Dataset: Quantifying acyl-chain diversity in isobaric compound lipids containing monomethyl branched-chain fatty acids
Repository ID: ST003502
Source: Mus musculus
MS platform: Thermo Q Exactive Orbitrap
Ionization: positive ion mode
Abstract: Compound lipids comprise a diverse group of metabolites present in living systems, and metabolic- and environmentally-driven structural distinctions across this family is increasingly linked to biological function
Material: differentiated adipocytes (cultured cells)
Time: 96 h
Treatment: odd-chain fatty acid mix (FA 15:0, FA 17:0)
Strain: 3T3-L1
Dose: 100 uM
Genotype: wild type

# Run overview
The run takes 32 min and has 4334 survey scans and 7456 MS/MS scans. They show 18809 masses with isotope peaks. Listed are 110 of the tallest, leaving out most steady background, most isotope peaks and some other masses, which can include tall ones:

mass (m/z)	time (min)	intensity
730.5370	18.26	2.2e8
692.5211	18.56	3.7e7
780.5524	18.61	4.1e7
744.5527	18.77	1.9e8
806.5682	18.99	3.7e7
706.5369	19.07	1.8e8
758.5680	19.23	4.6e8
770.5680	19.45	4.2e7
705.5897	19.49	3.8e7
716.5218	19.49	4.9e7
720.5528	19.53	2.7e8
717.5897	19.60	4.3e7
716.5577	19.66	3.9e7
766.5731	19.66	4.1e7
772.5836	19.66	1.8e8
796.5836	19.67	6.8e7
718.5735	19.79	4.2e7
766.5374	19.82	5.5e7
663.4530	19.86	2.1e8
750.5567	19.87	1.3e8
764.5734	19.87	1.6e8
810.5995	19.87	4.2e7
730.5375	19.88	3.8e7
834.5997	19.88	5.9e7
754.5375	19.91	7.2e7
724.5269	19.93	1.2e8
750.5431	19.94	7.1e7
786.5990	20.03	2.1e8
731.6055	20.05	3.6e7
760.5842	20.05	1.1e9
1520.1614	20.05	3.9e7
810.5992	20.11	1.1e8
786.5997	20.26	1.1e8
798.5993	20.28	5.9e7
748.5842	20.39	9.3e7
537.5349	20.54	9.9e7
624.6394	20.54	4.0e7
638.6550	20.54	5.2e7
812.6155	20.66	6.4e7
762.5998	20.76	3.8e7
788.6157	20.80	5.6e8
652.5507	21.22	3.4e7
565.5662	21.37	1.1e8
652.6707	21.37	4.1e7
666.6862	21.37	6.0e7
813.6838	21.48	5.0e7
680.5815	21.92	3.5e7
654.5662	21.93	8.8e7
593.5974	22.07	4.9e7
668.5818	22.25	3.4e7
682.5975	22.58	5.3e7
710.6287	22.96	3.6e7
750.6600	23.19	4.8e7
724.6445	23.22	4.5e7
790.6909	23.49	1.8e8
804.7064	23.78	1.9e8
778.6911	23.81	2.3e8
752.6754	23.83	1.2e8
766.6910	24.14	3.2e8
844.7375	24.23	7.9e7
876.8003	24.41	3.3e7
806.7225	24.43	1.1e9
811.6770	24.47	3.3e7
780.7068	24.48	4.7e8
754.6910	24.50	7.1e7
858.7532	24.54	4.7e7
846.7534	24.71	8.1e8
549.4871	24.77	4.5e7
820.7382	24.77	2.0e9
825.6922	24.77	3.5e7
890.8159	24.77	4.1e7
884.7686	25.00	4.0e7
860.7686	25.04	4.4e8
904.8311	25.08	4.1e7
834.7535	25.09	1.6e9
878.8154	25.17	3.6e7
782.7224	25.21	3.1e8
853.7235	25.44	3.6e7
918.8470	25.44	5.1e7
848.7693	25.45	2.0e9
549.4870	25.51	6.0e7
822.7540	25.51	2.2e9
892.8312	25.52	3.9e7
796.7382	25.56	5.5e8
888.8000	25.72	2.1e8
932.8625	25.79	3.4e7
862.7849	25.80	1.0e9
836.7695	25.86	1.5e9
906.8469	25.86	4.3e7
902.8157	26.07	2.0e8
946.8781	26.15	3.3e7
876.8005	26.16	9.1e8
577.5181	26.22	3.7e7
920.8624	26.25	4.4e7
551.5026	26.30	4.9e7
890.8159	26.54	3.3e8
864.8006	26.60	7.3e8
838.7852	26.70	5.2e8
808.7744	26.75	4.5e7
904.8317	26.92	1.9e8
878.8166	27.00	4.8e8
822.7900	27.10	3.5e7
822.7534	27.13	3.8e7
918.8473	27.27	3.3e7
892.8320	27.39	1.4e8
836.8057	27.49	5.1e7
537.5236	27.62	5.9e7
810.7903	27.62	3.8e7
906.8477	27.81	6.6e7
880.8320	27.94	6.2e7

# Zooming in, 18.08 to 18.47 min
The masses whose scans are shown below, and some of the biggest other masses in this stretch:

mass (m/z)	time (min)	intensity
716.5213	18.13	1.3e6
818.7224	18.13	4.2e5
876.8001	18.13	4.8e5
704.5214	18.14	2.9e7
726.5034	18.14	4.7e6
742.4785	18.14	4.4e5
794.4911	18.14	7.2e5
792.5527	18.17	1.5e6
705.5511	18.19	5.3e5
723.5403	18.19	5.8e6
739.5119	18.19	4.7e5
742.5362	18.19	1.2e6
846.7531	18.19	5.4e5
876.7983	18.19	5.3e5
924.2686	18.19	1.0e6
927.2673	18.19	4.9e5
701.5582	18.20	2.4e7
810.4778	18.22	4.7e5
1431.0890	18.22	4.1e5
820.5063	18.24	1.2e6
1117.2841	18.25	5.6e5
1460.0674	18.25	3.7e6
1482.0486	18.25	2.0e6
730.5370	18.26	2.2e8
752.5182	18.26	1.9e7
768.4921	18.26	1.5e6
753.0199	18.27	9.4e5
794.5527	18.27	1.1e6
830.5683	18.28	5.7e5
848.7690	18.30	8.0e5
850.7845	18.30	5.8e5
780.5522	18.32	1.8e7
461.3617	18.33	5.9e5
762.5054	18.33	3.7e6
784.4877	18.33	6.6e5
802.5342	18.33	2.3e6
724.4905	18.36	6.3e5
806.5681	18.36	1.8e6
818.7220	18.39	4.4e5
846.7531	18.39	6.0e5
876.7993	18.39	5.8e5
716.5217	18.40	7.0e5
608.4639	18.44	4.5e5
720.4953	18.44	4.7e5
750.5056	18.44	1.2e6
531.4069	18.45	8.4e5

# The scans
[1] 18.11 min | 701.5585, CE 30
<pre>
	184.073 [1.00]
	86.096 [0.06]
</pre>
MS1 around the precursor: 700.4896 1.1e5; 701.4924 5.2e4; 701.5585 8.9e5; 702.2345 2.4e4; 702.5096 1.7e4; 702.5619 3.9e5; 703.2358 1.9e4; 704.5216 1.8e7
Fragments are those of a sphingomyelin. Mass fits SM 34:2;O2, C39H77N2O6P, as [M+H]+. Only the total of carbons and double bonds is known.

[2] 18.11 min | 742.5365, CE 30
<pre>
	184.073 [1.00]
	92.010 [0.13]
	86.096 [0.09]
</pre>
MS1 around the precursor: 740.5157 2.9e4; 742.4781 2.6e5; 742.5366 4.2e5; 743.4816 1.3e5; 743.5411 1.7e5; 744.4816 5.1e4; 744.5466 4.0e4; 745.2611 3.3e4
The ion is C41H77NO8P+. Class: Glycerophospholipids.

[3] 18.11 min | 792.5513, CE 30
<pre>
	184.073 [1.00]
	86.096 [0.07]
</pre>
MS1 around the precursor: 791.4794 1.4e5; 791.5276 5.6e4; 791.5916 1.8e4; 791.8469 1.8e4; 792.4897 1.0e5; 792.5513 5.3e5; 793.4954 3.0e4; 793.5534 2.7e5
The ion is C45H79NO8P+.

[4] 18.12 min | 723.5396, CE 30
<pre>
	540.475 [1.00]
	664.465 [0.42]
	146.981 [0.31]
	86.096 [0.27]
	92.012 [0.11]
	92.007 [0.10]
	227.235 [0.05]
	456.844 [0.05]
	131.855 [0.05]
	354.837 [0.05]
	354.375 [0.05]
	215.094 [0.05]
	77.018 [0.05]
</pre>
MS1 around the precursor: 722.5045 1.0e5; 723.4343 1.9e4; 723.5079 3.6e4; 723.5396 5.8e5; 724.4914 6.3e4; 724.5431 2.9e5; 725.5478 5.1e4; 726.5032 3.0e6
Elutes with scan 1, and together they fit one molecule, C39H77N2O6P, as [M+H]+ there and [M+Na]+ here. Lipid SM 34:2;O2 (C39H77N2O6P, [M+Na]+); chains and positions are not fixed.

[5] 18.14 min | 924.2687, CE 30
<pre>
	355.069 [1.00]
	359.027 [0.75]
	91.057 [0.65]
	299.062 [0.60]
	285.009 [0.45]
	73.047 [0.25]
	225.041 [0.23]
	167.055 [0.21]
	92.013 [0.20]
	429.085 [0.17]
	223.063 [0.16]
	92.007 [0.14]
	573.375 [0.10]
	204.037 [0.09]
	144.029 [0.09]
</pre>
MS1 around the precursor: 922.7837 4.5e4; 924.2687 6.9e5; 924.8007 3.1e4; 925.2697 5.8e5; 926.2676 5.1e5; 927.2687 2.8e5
Likely siloxane background ion.

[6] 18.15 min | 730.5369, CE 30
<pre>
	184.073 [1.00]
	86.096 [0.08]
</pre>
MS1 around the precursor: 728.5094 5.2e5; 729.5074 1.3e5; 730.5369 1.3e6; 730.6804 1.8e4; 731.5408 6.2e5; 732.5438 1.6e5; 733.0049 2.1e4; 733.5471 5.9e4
The ion is C40H77NO8P+. Class: Glycerophospholipids.

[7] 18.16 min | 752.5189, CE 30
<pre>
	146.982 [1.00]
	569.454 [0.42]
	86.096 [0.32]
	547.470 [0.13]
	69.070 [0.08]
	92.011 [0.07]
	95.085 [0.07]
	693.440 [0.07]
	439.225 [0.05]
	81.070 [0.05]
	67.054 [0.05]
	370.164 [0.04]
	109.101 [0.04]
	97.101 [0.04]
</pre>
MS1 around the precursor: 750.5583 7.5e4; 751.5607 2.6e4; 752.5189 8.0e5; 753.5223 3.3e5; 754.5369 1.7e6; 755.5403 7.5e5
Appears at about the same time as scan 6, and together they fit one molecule, C40H76NO8P, as [M+H]+ there and [M+Na]+ here. The ion is then C40H76NNaO8P+.

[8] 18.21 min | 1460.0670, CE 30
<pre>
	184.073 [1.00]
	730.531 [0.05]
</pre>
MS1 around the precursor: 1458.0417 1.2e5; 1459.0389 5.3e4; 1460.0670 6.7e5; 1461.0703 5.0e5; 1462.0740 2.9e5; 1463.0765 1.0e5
Elutes with scan 6, and together they fit one molecule, C40H76NO8P, as [M+H]+ there and [2M+H]+ here. Likely the lipid PC 32:2 (C40H76NO8P, [2M+H]+). Another ion of the same compound would help confirm this.

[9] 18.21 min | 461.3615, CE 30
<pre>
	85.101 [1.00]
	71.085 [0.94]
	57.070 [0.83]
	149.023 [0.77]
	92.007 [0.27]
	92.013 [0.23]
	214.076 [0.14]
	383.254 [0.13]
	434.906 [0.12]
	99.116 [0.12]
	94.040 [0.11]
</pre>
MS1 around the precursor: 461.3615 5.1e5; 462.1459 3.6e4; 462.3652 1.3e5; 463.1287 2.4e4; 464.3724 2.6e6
[M+H]+ of C29H48O4; a weak lead is CC(C)CCCCCCCCOC(=O)c1ccccc1C(=O)OCCCCCCCC(C)C or something close to it. Class: Benzene and substituted derivatives.
Candidates for C29H48O4 [M+H]+, with the chance of each:
CC(C)CCCCCCCCOC(=O)c1ccccc1C(=O)OCCCCCCCC(C)C (16%)
1-O-decyl 2-O-undecyl benzene-1,2-dicarboxylate, CCCCCCCCCCCOC(=O)c1ccccc1C(=O)OCCCCCCCCCC (8%)
CC(C)CCCCCCCCCCOC(=O)c1ccccc1C(=O)OCCCCCC(C)C (5%)
1-O-decyl 2-O-(9-methyldecyl) benzene-1,2-dicarboxylate, CCCCCCCCCCOC(=O)c1ccccc1C(=O)OCCCCCCCCC(C)C (4%)
2-O-(8-methylnonyl) 1-O-undecyl benzene-1,2-dicarboxylate, CCCCCCCCCCCOC(=O)c1ccccc1C(=O)OCCCCCCCC(C)C (3%)
something else (64%)

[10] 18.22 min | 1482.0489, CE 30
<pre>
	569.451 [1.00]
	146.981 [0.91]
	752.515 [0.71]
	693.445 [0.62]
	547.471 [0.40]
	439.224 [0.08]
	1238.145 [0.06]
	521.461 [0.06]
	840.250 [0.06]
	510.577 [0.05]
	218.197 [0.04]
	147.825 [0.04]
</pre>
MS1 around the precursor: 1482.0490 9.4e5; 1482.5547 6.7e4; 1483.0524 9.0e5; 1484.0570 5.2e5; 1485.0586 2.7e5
Comes out with scan 8, and together they fit one molecule, C40H76NO8P, as [2M+H]+ there and [2M+Na]+ here. So this ion is probably C80H152N2NaO16P2+.

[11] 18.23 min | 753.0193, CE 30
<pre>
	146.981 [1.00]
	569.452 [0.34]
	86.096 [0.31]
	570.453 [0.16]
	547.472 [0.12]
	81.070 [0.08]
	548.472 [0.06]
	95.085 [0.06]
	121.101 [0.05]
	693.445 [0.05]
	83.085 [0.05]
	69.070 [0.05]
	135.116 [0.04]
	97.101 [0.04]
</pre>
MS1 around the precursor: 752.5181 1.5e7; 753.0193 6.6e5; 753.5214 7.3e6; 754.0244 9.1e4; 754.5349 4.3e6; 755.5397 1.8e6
Fragments with one fitting formula: 121.101 C9H13+, 95.085 C7H11+, 86.096 C5H12N+, 81.070 C6H9+. No formula scored well. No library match. The spectrum may be mixed.

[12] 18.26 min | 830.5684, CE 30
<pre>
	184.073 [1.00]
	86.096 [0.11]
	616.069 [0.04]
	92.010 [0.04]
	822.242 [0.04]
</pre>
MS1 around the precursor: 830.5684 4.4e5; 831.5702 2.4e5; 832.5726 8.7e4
Fragments are those of a phosphatidylcholine. Mass fits PC 40:8, C48H80NO8P, as [M+H]+.

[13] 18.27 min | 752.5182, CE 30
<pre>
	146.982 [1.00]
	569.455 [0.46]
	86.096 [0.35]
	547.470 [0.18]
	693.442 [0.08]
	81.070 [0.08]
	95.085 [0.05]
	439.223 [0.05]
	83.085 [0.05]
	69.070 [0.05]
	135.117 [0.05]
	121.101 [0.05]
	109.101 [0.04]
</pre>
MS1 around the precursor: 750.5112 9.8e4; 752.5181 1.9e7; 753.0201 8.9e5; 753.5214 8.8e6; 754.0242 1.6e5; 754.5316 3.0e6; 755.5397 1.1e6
Appears at about the same time as scan 6, and together they fit one molecule, C40H76NO8P, as [M+H]+ there and [M+Na]+ here. That would make the ion C40H76NNaO8P+.

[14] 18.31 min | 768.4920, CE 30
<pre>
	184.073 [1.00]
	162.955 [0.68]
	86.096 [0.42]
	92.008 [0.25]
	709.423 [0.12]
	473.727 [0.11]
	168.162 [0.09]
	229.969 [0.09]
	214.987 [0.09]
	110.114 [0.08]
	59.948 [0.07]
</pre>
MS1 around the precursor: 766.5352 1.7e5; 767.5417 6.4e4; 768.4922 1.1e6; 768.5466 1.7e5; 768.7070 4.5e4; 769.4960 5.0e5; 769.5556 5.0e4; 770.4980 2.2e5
Comes out with scan 8, and together they fit one molecule, C40H76NO8P, as [2M+H]+ there and [M+K]+ here. The ion is then C40H76KNO8P+.

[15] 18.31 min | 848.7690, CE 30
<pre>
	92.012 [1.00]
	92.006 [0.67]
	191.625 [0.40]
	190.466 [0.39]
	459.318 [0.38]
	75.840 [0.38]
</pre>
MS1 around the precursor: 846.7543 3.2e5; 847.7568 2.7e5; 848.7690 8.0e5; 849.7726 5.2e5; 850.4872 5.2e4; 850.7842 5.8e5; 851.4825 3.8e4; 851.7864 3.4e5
Best ion formula, uncertain: C53H102NO6+. Some main peaks are unassigned, so the spectrum may be mixed.

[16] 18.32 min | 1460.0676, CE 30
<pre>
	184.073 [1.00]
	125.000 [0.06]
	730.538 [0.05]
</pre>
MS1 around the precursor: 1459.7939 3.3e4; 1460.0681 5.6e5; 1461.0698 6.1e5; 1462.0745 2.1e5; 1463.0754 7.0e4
Appears at about the same time as scan 6, and together they fit one molecule, C40H76NO8P, as [M+H]+ there and [2M+H]+ here. Likely the lipid PC 32:2 (C40H76NO8P, [2M+H]+). Another ion of the same compound would help confirm this.

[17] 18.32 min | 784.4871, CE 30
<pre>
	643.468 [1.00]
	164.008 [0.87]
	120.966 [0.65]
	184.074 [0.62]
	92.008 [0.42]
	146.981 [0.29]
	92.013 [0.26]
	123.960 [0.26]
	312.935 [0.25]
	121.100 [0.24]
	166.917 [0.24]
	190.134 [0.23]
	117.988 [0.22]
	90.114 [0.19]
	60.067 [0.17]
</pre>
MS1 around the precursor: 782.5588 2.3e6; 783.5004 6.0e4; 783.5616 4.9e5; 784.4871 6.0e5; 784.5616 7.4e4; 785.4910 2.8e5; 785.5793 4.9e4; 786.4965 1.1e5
Precursor loses C2H8NO4P to 643.468. Best ion formula, uncertain: C43H72NNaO8P+.

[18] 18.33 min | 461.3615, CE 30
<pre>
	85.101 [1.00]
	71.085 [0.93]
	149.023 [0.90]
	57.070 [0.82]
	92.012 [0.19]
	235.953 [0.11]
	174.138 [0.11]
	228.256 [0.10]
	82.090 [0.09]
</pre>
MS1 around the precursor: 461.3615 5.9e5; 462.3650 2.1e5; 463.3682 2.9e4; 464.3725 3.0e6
[M+H]+ of C29H48O4; a weak lead is CC(C)CCCCCCCCOC(=O)c1ccccc1C(=O)OCCCCCCCC(C)C or something close to it.
Candidates for C29H48O4 [M+H]+, with the chance of each:
CC(C)CCCCCCCCOC(=O)c1ccccc1C(=O)OCCCCCCCC(C)C (16%)
1-O-decyl 2-O-undecyl benzene-1,2-dicarboxylate, CCCCCCCCCCCOC(=O)c1ccccc1C(=O)OCCCCCCCCCC (8%)
CC(C)CCCCCCCCCCOC(=O)c1ccccc1C(=O)OCCCCCC(C)C (5%)
1-O-decyl 2-O-(9-methyldecyl) benzene-1,2-dicarboxylate, CCCCCCCCCCOC(=O)c1ccccc1C(=O)OCCCCCCCCC(C)C (4%)
2-O-(8-methylnonyl) 1-O-undecyl benzene-1,2-dicarboxylate, CCCCCCCCCCCOC(=O)c1ccccc1C(=O)OCCCCCCCC(C)C (3%)
something else (64%)

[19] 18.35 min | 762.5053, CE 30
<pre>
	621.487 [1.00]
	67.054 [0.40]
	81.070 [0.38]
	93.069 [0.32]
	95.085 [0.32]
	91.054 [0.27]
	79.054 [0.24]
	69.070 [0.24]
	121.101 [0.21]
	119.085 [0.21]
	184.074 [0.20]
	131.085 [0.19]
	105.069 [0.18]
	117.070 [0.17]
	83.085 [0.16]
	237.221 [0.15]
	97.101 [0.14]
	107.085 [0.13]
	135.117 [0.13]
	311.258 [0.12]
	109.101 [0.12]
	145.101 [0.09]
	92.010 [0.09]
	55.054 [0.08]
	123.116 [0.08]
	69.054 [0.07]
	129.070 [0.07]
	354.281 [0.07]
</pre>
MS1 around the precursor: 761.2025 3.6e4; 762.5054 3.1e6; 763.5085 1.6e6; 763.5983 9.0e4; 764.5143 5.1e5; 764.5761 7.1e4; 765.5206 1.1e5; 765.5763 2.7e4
The ion is C43H73NO8P+. Class: Glycerophospholipids.

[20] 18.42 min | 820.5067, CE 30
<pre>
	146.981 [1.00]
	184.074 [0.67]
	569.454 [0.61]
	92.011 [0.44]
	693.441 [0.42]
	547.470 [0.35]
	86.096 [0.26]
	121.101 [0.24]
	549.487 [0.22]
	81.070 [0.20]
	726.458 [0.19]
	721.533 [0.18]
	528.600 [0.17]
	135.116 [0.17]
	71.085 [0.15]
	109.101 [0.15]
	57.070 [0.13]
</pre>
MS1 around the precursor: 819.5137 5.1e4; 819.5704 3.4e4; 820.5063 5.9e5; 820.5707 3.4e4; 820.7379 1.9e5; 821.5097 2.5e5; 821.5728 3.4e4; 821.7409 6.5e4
Fragments with one fitting formula: 135.116 C10H15+, 121.101 C9H13+, 86.096 C5H12N+, 81.070 C6H9+, 71.085 C5H11+. No formula scored well. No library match.

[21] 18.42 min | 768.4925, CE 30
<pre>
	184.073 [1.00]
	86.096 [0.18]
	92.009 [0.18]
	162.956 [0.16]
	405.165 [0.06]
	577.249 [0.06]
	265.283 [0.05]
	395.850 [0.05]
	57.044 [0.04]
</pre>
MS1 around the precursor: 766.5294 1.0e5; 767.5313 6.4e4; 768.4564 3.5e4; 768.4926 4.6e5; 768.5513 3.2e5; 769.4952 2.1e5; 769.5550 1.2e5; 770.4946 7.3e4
This mass peaks at the same time as that of scan 8, and together they fit one molecule, C40H76NO8P, as [2M+H]+ there and [M+K]+ here. The ion is then C40H76KNO8P+.

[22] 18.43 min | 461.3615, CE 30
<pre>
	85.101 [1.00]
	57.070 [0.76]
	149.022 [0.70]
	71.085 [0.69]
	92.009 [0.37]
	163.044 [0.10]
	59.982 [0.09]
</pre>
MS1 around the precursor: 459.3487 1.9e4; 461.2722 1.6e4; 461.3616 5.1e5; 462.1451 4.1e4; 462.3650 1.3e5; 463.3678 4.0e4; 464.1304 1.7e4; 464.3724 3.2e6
[M+H]+ of C29H48O4; a weak lead is CC(C)CCCCCCCCOC(=O)c1ccccc1C(=O)OCCCCCCCC(C)C or something close to it. Class: Benzene and substituted derivatives.
Candidates for C29H48O4 [M+H]+, with the chance of each:
CC(C)CCCCCCCCOC(=O)c1ccccc1C(=O)OCCCCCCCC(C)C (16%)
1-O-decyl 2-O-undecyl benzene-1,2-dicarboxylate, CCCCCCCCCCCOC(=O)c1ccccc1C(=O)OCCCCCCCCCC (8%)
CC(C)CCCCCCCCCCOC(=O)c1ccccc1C(=O)OCCCCCC(C)C (5%)
1-O-decyl 2-O-(9-methyldecyl) benzene-1,2-dicarboxylate, CCCCCCCCCCOC(=O)c1ccccc1C(=O)OCCCCCCCCC(C)C (4%)
2-O-(8-methylnonyl) 1-O-undecyl benzene-1,2-dicarboxylate, CCCCCCCCCCCOC(=O)c1ccccc1C(=O)OCCCCCCCC(C)C (3%)
something else (64%)

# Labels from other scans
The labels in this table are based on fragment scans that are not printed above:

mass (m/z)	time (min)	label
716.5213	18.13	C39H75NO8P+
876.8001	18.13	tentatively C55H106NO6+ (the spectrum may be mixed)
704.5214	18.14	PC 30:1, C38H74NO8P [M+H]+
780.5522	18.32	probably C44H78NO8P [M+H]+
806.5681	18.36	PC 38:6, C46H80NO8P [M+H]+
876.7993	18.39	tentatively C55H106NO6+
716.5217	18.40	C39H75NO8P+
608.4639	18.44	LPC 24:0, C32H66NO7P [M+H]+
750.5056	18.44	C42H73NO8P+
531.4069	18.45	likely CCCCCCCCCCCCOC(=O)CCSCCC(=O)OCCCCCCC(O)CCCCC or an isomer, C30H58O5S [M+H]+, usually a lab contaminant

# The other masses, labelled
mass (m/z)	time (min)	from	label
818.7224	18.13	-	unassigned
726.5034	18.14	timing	probably [M+Na]+ of the molecule that gives 704.5214 (PC 30:1)
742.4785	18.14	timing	probably [M+K]+ of the molecule that gives 704.5214 (PC 30:1)
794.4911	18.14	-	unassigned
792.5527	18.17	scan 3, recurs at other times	C45H79NO8P+ (perhaps background, or a peak's tail)
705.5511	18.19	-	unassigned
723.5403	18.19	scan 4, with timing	probably [M+Na]+ of the molecule that gives 701.5582 (SM 34:2;O2)
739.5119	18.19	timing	probably [M+K]+ of the molecule that gives 701.5582 (SM 34:2;O2)
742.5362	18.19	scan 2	C41H77NO8P+
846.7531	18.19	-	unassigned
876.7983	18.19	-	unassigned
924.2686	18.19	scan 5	probably a siloxane background ion
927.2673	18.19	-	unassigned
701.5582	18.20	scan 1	SM 34:2;O2, C39H77N2O6P [M+H]+
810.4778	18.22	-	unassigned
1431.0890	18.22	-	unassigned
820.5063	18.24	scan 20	unassigned
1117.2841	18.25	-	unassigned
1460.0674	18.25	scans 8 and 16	likely PC 32:2, C40H76NO8P [2M+H]+
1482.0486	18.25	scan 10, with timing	probably [2M+Na]+ of the molecule that gives 1460.0674 (likely PC 32:2)
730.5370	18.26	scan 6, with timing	probably [M+H]+ of the molecule that gives 1460.0674 (likely PC 32:2)
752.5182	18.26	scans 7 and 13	C40H76NNaO8P+
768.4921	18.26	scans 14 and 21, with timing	probably [M+K]+ of the molecule that gives 1460.0674 (likely PC 32:2)
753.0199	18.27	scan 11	unassigned
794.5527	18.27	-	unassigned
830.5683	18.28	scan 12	PC 40:8, C48H80NO8P [M+H]+
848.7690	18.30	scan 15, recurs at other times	tentatively C53H102NO6+ (the spectrum may be mixed) (perhaps background, or a peak's tail)
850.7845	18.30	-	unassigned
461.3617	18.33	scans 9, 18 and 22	tentatively CC(C)CCCCCCCCOC(=O)c1ccccc1C(=O)OCCCCCCCC(C)C or an isomer, C29H48O4 [M+H]+, usually a lab contaminant
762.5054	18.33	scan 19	C43H73NO8P+
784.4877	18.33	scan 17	tentatively C43H72NNaO8P+
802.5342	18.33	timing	probably [M+Na]+ of the molecule that gives 780.5522 (C44H78NO8P)
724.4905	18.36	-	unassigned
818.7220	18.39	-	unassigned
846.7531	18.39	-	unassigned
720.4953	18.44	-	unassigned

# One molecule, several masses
- At 18.14 min, 3 masses probably come from one molecule, PC 30:1 (C38H74NO8P): 704.5214 [M+H]+, 726.5034 [M+Na]+ and 742.4785 [M+K]+.
- At 18.20 min, 3 masses probably come from one molecule, SM 34:2;O2 (C39H77N2O6P): 701.5582 [M+H]+, 723.5403 [M+Na]+ and 739.5119 [M+K]+.
- At 18.25 min, 4 masses probably come from one molecule, likely PC 32:2 (C40H76NO8P): 1460.0674 [2M+H]+, 730.5370 [M+H]+, 768.4921 [M+K]+ and 1482.0486 [2M+Na]+.
- At 18.32 min, 2 masses probably come from one molecule, C44H78NO8P: 780.5522 [M+H]+ and 802.5342 [M+Na]+.